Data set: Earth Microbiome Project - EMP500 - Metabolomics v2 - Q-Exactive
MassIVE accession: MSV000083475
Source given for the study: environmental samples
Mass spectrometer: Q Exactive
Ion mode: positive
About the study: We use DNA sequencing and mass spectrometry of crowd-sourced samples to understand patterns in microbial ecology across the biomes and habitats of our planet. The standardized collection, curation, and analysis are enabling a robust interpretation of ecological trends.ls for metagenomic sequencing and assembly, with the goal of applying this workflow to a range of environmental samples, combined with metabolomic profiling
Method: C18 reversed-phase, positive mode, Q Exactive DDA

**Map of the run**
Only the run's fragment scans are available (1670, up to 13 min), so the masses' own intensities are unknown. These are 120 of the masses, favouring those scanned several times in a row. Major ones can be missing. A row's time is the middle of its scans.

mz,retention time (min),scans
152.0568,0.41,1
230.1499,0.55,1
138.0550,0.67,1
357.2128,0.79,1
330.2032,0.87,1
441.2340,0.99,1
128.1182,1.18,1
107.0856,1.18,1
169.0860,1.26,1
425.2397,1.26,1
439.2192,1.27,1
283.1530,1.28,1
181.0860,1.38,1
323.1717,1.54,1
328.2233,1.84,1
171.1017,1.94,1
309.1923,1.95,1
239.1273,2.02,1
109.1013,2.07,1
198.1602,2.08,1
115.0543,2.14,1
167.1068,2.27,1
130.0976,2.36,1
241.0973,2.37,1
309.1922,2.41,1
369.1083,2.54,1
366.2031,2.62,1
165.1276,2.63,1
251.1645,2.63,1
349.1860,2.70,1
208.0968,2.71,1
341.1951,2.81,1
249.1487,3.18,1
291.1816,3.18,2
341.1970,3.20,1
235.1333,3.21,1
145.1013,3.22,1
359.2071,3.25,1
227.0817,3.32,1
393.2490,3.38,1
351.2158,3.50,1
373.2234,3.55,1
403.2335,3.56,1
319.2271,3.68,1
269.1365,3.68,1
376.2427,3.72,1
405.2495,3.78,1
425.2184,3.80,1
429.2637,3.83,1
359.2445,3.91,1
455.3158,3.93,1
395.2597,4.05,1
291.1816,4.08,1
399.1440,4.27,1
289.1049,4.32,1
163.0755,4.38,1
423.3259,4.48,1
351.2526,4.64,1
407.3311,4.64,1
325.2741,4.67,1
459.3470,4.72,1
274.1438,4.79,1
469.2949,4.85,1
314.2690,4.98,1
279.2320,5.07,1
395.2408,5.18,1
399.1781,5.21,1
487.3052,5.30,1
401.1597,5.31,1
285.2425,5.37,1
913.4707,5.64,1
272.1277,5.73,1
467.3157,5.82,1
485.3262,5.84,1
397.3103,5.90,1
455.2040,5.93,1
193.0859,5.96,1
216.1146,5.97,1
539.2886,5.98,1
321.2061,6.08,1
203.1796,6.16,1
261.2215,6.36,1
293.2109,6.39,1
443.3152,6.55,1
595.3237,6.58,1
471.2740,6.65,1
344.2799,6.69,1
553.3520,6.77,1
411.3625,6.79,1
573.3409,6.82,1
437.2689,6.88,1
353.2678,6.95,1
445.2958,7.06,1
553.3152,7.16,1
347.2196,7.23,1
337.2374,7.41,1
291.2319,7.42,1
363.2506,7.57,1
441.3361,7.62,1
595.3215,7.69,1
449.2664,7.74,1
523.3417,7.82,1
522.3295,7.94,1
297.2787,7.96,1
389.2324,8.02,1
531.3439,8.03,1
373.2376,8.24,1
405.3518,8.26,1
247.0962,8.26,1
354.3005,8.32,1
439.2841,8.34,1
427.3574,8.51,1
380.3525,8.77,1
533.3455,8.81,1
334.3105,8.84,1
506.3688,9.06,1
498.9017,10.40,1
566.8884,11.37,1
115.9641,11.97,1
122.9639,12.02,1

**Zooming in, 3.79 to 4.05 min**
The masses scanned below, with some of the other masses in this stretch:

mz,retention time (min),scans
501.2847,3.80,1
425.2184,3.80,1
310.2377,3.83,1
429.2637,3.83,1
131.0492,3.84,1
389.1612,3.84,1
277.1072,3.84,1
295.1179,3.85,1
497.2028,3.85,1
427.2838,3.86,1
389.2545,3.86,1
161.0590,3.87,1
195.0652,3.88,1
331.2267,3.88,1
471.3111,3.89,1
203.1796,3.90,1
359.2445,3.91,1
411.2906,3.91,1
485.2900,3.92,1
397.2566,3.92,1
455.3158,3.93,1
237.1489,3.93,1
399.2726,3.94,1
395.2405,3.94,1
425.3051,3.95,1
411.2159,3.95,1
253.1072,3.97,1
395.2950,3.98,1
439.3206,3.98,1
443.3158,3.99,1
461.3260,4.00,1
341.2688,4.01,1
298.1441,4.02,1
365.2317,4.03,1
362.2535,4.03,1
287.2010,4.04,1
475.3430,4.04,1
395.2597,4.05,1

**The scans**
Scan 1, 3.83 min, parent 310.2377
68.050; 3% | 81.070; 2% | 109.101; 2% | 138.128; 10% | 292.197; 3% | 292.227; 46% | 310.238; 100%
Ion formula C18H32NO3+; adduct and structure open.
Peak assignments:
68.050 C4H6N+
81.070 C6H9+
109.101 C8H13+
138.128 C9H16N+ loss of C9H16O3
292.227 C18H30NO2+ loss of H2O
310.238 precursor

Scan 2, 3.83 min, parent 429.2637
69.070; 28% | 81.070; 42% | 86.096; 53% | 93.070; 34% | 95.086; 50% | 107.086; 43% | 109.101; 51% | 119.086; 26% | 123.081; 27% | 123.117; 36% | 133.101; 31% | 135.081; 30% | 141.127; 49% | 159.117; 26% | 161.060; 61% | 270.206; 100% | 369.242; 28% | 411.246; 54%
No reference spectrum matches. No confident formula. Neutral losses: C2H4O2 to 369.242. Low-mass fragments fit 159.117 C12H15+, 141.127 C9H17O+, 135.081 C9H11O+, 123.081 C8H11O+, 119.086 C9H11+, 109.101 C8H13+, 107.086 C8H11+, 95.086 C7H11+, 93.070 C7H9+, 86.096 C5H12N+, 81.070 C6H9+, 69.070 C5H9+. Commonly read as 86.096 (leucine or isoleucine immonium), though other structures fit.

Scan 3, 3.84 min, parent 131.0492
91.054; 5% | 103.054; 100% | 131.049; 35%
Ion formula C9H7O+; adduct and structure open.
Peak assignments:
103.054 C8H7+ loss of CO
131.049 precursor

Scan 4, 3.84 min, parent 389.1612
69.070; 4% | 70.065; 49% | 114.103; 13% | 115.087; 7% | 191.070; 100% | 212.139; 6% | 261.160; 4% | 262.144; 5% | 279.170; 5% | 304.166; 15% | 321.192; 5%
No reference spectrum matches. No confident formula. Low-mass fragments fit 115.087 C5H11N2O+, 114.103 C5H12N3+, 70.065 C4H8N+. Commonly read as 70.065 (proline immonium), though other structures fit.

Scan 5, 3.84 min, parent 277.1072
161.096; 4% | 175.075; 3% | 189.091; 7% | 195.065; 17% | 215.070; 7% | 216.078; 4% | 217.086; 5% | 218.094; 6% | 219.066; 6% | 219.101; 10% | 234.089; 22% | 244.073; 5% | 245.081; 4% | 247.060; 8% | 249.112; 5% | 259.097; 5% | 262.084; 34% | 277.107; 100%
Ion formula C15H17O5+; adduct and structure open.
Peak assignments:
161.096 C11H13O+ loss of C4H4O4
175.075 C11H11O2+ loss of C4H6O3
189.091 C12H13O2+ loss of C3H4O3
195.065 C10H11O4+ loss of C5H6O
215.070 C13H11O3+ loss of C2H6O2
216.078 C13H12O3+•
217.086 C13H13O3+ loss of C2H4O2
218.094 C13H14O3+•
219.066 C12H11O4+ loss of C3H6O
219.101 C13H15O3+ loss of C2H2O2
234.089 C13H14O4+•
244.073 C14H12O4+•
245.081 C14H13O4+ loss of CH4O
247.060 C13H11O5+ loss of C2H6
249.112 C14H17O4+ loss of CO
259.097 C15H15O4+ loss of H2O
262.084 C14H14O5+•
277.107 precursor

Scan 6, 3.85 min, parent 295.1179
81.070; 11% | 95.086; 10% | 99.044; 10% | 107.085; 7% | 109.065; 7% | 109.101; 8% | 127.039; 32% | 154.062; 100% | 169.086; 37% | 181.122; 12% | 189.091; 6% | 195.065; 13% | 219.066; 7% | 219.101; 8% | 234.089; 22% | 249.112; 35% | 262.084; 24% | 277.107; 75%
Likely formula C15H18O6 ([M+H]+, ion C15H19O6+).
Peak assignments:
81.070 C6H9+
95.086 C7H11+
99.044 C5H7O2+ loss of C10H12O4
107.085 C8H11+ loss of C7H8O6
109.065 C7H9O+ loss of C8H10O5
109.101 C8H13+ loss of C7H6O6
127.039 C6H7O3+ loss of C9H12O3
154.062 C8H10O3+•
169.086 C9H13O3+ loss of C6H6O3
181.122 C11H17O2+ loss of C4H2O4
189.091 C12H13O2+ loss of C3H6O4
195.065 C10H11O4+ loss of C5H8O2
219.066 C12H11O4+ loss of C3H8O2
219.101 C13H15O3+ loss of C2H4O3
234.089 C13H14O4+•
249.112 C14H17O4+ loss of CH2O2
262.084 C14H14O5+•
277.107 C15H17O5+ loss of H2O

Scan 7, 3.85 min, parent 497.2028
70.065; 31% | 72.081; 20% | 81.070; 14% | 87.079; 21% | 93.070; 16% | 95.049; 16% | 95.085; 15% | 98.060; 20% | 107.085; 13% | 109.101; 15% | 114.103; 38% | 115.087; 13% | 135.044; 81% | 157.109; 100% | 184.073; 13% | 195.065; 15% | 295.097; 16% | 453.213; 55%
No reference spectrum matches. Ranked ion formulas (unconfirmed): C25H29N4O7+, score 0.20. Neutral losses: CO2 to 453.213. Low-mass fragments fit 157.109 C6H13N4O+, 115.087 C5H11N2O+, 114.103 C5H12N3+, 109.101 C8H13+, 107.085 C8H11+, 98.060 C5H8NO+, 95.085 C7H11+, 95.049 C6H7O+, 93.070 C7H9+, 81.070 C6H9+, 72.081 C4H10N+, 70.065 C4H8N+. Commonly read as 70.065 (proline immonium), though other structures fit.

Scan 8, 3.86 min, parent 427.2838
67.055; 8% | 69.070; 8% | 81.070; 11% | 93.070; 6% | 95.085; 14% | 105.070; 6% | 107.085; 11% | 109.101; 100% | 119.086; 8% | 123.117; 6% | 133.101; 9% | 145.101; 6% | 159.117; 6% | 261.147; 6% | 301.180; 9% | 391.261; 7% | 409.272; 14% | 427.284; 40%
Ion formula C27H39O4+; adduct and structure open.
Peak assignments:
67.055 C5H7+
69.070 C5H9+
81.070 C6H9+
93.070 C7H9+
95.085 C7H11+
105.070 C8H9+
107.085 C8H11+
109.101 C8H13+
119.086 C9H11+
145.101 C11H13+
159.117 C12H15+
301.180 C19H25O3+ loss of C8H14O
427.284 precursor

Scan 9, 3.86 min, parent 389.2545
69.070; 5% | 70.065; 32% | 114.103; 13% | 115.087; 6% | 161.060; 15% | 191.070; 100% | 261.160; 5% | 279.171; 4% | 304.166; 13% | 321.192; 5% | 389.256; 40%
Likely formula C21H32N4O3 ([M+H]+, ion C21H33N4O3+). Class: Cinnamic acids and derivatives.
Ranked candidates for C21H32N4O3 [M+H]+:
COc1ccc(C=CC(=O)NCCCCNC(=N)NCC=C(C)C)cc1OC 0.43
COc1ccc(C=CC(=O)NCCCCN=CNNCC=C(C)C)cc1OC 0.17
none of these 0.40
Peak assignments:
69.070 C5H9+
70.065 C4H8N+
114.103 C5H12N3+
115.087 C5H11N2O+
161.060 C10H9O2+
191.070 C11H11O3+ loss of C10H22N4
261.160 C15H21N2O2+ loss of C6H12N2O
279.171 C15H23N2O3+ loss of C6H10N2
304.166 C16H22N3O3+ loss of C5H11N
321.192 C16H25N4O3+ loss of C5H8
389.256 precursor

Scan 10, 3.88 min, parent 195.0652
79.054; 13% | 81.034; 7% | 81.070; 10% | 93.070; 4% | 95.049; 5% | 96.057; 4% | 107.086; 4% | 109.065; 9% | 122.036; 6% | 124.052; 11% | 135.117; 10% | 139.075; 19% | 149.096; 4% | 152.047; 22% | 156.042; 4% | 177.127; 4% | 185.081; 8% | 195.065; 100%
[M+H-H2O]+ of C10H12O5; probably 3,4,5-Trimethoxybenzoic acid, COc1cc(C(=O)O)cc(OC)c1OC or a near isomer.
Ranked candidates for C10H12O5 [M+H-H2O]+:
3,4,5-Trimethoxybenzoic acid, COc1cc(C(=O)O)cc(OC)c1OC 0.23
none of these 0.77
Peak assignments:
79.054 C6H7+ loss of C4H4O4
81.034 C5H5O+ loss of C5H6O3
81.070 C6H9+ loss of C4H2O4
93.070 C7H9+ loss of C3H2O4
95.049 C6H7O+ loss of C4H4O3
107.086 C8H11+ loss of C2O4
109.065 C7H9O+ loss of C3H2O3
122.036 C7H6O2+•
124.052 C7H8O2+•
139.075 C8H11O2+ loss of C2O2
152.047 C8H8O3+•
156.042 C7H8O4+•
195.065 precursor

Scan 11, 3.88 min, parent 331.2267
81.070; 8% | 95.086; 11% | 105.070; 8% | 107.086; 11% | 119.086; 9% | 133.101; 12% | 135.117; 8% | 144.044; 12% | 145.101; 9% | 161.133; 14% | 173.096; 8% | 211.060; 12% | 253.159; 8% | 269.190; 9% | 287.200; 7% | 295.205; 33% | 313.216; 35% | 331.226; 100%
Likely formula C21H30O3 ([M+H]+, ion C21H31O3+).
Ranked candidates for C21H30O3 [M+H]+:
C=C1C(=CC=C2CCCC3(C)C(C(C)O)=CCC23)CC(O)CC1O 0.20
C=CC1CCC2C3=CC(=O)C4CC(O)C(O)CC4(C)C3CCC12C (in silico) 0.04
none of these 0.76
Peak assignments:
81.070 C6H9+
95.086 C7H11+
105.070 C8H9+
107.086 C8H11+
119.086 C9H11+
145.101 C11H13+ loss of C10H18O3
161.133 C12H17+ loss of C9H14O3
173.096 C12H13O+ loss of C9H18O2
253.159 C18H21O+
269.190 C19H25O+ loss of C2H6O2
287.200 C19H27O2+ loss of C2H4O
295.205 C21H27O+ loss of 2 H2O
313.216 C21H29O2+ loss of H2O
331.226 precursor

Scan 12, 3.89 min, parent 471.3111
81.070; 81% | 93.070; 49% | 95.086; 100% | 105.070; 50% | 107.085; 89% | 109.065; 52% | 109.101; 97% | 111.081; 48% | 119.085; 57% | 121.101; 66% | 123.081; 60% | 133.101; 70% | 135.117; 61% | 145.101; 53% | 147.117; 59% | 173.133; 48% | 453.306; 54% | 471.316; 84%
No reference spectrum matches. No confident formula. Low-mass fragments fit 173.133 C13H17+, 145.101 C11H13+, 123.081 C8H11O+, 119.085 C9H11+, 111.081 C7H11O+, 109.101 C8H13+, 109.065 C7H9O+, 107.085 C8H11+, 105.070 C8H9+, 95.086 C7H11+, 93.070 C7H9+, 81.070 C6H9+.

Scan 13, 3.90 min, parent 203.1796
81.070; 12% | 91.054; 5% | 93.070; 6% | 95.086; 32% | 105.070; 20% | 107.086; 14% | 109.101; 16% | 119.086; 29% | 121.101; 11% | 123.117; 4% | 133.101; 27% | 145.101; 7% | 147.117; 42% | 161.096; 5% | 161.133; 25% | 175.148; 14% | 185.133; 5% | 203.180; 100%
Ion formula C15H23+; adduct and structure open.
Peak assignments:
81.070 C6H9+ loss of C9H14
91.054 C7H7+ loss of C8H16
93.070 C7H9+ loss of C8H14
95.086 C7H11+ loss of C8H12
105.070 C8H9+ loss of C7H14
107.086 C8H11+ loss of C7H12
109.101 C8H13+ loss of C7H10
119.086 C9H11+ loss of C6H12
145.101 C11H13+ loss of C4H10
161.133 C12H17+ loss of C3H6
175.148 C13H19+ loss of C2H4
203.180 precursor

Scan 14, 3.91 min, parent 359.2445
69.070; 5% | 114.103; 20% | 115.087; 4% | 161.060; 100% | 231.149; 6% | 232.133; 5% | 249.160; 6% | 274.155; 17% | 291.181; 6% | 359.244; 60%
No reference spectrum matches. Ranked ion formulas (unconfirmed): C20H31N4O2+, score 0.83. The first would be C20H30N4O2 as [M+H]+. If C20H31N4O2+: assigned product ions: 291.181 C15H23N4O2+, 274.155 C15H20N3O2+, 249.160 C14H21N2O2+, 232.133 C14H18NO2+, 231.149 C14H19N2O+, 161.060 C10H9O2+, 115.087 C5H11N2O+, 114.103 C5H12N3+, 69.070 C5H9+.

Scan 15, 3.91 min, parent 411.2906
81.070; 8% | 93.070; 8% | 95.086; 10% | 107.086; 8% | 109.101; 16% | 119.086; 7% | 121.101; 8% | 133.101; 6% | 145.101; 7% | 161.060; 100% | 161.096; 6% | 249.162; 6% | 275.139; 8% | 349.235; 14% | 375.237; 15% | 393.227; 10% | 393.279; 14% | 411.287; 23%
Tentative composition C27H39O3+. This scan alone may not settle the call.
Peak assignments:
81.070 C6H9+
93.070 C7H9+
95.086 C7H11+
107.086 C8H11+
109.101 C8H13+
119.086 C9H11+
145.101 C11H13+
161.060 C10H9O2+
161.096 C11H13O+
393.279 C27H37O2+ loss of H2O
411.287 precursor

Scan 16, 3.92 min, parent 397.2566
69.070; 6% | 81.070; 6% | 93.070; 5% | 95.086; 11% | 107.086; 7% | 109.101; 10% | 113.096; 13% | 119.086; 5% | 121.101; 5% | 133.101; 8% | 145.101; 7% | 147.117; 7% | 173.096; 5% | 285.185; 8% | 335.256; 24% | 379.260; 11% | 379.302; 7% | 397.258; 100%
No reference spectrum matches. No confident formula. Low-mass fragments fit 145.101 C11H13+, 119.086 C9H11+, 113.096 C7H13O+, 109.101 C8H13+, 107.086 C8H11+, 95.086 C7H11+, 93.070 C7H9+, 81.070 C6H9+, 69.070 C5H9+.

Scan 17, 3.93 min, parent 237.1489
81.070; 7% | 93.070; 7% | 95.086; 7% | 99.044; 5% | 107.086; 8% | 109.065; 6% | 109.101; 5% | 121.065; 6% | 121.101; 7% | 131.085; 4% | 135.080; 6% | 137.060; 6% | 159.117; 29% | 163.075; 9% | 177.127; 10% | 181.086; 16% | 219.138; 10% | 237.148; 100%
Level 3: related to the [M+H]+ ion of Walleminone, C=C1CC(O)C(O)C(C)C(=O)CC2C1CC2(C)C, with -CH4 (-16.0313 Da). Ion C14H21O3+, neutral C14H20O3. Treat the relationship as a lead only.
Peak assignments:
81.070 C6H9+ loss of C8H12O3
93.070 C7H9+ loss of C7H12O3
95.086 C7H11+ loss of C7H10O3
107.086 C8H11+ loss of C6H10O3
109.065 C7H9O+ loss of C7H12O2
109.101 C8H13+ loss of C6H8O3
121.065 C8H9O+ loss of C6H12O2
131.085 C10H11+ loss of C4H10O3
135.080 C9H11O+ loss of C5H10O2
137.060 C8H9O2+ loss of C6H12O
159.117 C12H15+ loss of C2H6O3
163.075 C10H11O2+ loss of C4H10O
177.127 C12H17O+ loss of C2H4O2
181.086 C10H13O3+ loss of C4H8
219.138 C14H19O2+ loss of H2O
237.148 precursor

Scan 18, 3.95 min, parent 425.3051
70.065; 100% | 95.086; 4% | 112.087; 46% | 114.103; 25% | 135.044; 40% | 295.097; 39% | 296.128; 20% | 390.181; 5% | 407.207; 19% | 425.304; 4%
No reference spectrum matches. No confident formula. Low-mass fragments fit 114.103 C5H12N3+, 112.087 C5H10N3+, 70.065 C4H8N+. Commonly read as 70.065 (proline immonium), though other structures fit.

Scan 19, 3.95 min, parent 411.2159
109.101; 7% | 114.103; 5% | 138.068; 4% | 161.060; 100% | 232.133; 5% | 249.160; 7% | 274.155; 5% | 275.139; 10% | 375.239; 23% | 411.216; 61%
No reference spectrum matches. Ranked ion formulas (unconfirmed): C20H32ClN4O3+, score 0.38. Neutral losses: HCl to 375.239. Low-mass fragments fit 114.103 C5H12N3+, 109.101 C8H13+.

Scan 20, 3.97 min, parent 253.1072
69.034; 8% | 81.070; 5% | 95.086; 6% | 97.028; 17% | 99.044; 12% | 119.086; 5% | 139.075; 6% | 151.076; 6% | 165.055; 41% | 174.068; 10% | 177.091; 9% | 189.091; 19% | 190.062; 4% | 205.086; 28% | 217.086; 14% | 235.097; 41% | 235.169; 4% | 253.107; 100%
Likely formula C13H16O5 ([M+H]+, ion C13H17O5+).
Ranked candidates for C13H16O5 [M+H]+:
COc1ccc(C(=O)C2(CO)COC2)cc1OC 0.28
COc1ccc(C(=O)C2COCC2O)cc1OC 0.18
none of these 0.54
Peak assignments:
69.034 C4H5O+ loss of C9H12O4
81.070 C6H9+ loss of C7H8O5
95.086 C7H11+ loss of C6H6O5
97.028 C5H5O2+ loss of C8H12O3
99.044 C5H7O2+ loss of C8H10O3
119.086 C9H11+ loss of C4H6O5
139.075 C8H11O2+ loss of C5H6O3
151.076 C9H11O2+ loss of C4H6O3
165.055 C9H9O3+ loss of C4H8O2
174.068 C11H10O2+•
177.091 C11H13O2+ loss of C2H4O3
189.091 C12H13O2+ loss of CH2O2 + H2O
190.062 C11H10O3+•
205.086 C12H13O3+ loss of CH4O2
217.086 C13H13O3+ loss of 2 H2O
235.097 C13H15O4+ loss of H2O
253.107 precursor

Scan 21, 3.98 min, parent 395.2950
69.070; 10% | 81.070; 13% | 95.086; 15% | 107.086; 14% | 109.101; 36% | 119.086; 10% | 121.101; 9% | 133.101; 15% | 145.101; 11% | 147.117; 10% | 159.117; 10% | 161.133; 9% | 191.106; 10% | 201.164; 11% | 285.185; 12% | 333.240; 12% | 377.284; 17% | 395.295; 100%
Ion formula C27H39O2+; adduct and structure open.
Peak assignments:
69.070 C5H9+
81.070 C6H9+
95.086 C7H11+
107.086 C8H11+
109.101 C8H13+
119.086 C9H11+
145.101 C11H13+
159.117 C12H15+
161.133 C12H17+
191.106 C12H15O2+
201.164 C15H21+ loss of C12H18O2
285.185 C19H25O2+ loss of C8H14
377.284 C27H37O+ loss of H2O
395.295 precursor

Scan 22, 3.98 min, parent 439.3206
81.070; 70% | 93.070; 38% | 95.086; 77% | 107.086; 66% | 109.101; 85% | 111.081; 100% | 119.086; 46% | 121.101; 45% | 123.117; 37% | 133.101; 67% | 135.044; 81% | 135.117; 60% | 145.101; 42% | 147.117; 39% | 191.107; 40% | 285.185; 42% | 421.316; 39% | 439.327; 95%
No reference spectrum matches. No confident formula. Low-mass fragments fit 145.101 C11H13+, 119.086 C9H11+, 111.081 C7H11O+, 109.101 C8H13+, 107.086 C8H11+, 95.086 C7H11+, 93.070 C7H9+, 81.070 C6H9+.

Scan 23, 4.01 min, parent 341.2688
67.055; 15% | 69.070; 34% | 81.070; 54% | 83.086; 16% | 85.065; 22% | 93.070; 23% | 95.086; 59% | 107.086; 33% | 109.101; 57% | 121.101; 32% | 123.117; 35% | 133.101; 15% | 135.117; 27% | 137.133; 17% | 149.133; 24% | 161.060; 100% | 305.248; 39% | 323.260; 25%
Ion formula C20H37O4+; adduct and structure open.
Peak assignments:
67.055 C5H7+
69.070 C5H9+
81.070 C6H9+
83.086 C6H11+
85.065 C5H9O+
93.070 C7H9+
95.086 C7H11+
107.086 C8H11+
109.101 C8H13+
137.133 C10H17+
149.133 C11H17+ loss of C9H20O4
305.248 C20H33O2+ loss of 2 H2O

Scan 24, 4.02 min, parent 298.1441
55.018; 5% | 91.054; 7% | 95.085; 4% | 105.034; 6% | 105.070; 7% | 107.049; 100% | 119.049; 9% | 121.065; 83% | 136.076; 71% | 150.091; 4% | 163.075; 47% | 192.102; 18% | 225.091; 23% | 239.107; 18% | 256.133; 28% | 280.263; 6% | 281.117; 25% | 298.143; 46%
Tentative composition C18H20NO3+.
Peak assignments:
55.018 C3H3O+
91.054 C7H7+
95.085 C7H11+
105.034 C7H5O+ loss of C11H15NO2
105.070 C8H9+ loss of C10H11NO3
107.049 C7H7O+ loss of C11H13NO2
119.049 C8H7O+ loss of C10H13NO2
121.065 C8H9O+ loss of C10H11NO2
136.076 C8H10NO+ loss of C10H10O2
150.091 C9H12NO+ loss of C9H8O2
163.075 C10H11O2+ loss of C8H9NO
192.102 C11H14NO2+ loss of C7H6O
225.091 C15H13O2+ loss of C3H7NO
239.107 C16H15O2+ loss of C2H5NO
256.133 C16H18NO2+ loss of C2H2O
281.117 C18H17O3+ loss of NH3
298.143 precursor

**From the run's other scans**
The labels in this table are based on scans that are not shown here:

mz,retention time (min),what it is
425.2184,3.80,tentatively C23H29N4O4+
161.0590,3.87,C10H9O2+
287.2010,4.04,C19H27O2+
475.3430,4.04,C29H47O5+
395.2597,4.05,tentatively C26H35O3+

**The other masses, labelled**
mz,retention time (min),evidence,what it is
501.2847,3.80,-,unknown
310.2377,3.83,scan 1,C18H32NO3+
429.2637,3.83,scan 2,unknown
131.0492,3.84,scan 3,C9H7O+
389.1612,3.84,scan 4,unknown
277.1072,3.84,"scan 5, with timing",probably [M+H-H2O]+ of the molecule that gives 295.1179 (C15H18O6)
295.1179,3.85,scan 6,probably C15H18O6 [M+H]+
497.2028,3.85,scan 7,unknown
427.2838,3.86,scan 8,C27H39O4+
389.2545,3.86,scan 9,probably C21H32N4O3 [M+H]+
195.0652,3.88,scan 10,"likely 3,4,5-Trimethoxybenzoic acid or an isomer, C10H12O5 [M+H-H2O]+"
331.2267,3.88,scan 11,probably C21H30O3 [M+H]+
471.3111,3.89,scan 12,unknown
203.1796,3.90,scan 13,C15H23+
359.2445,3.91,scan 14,unknown
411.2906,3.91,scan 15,tentatively C27H39O3+
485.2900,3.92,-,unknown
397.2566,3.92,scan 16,unknown
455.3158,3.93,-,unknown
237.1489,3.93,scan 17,probably C14H20O3 [M+H]+
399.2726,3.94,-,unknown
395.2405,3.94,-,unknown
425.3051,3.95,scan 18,unknown
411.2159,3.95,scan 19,unknown
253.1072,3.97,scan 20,probably C13H16O5 [M+H]+
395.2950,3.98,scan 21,C27H39O2+
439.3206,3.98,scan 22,unknown
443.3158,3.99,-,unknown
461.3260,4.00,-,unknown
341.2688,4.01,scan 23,C20H37O4+
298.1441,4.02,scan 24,tentatively C18H20NO3+
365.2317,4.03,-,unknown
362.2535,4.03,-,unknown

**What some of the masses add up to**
- At 3.85 min, 2 masses probably come from one molecule, C15H18O6: 295.1179 [M+H]+ and 277.1072 [M+H-H2O]+.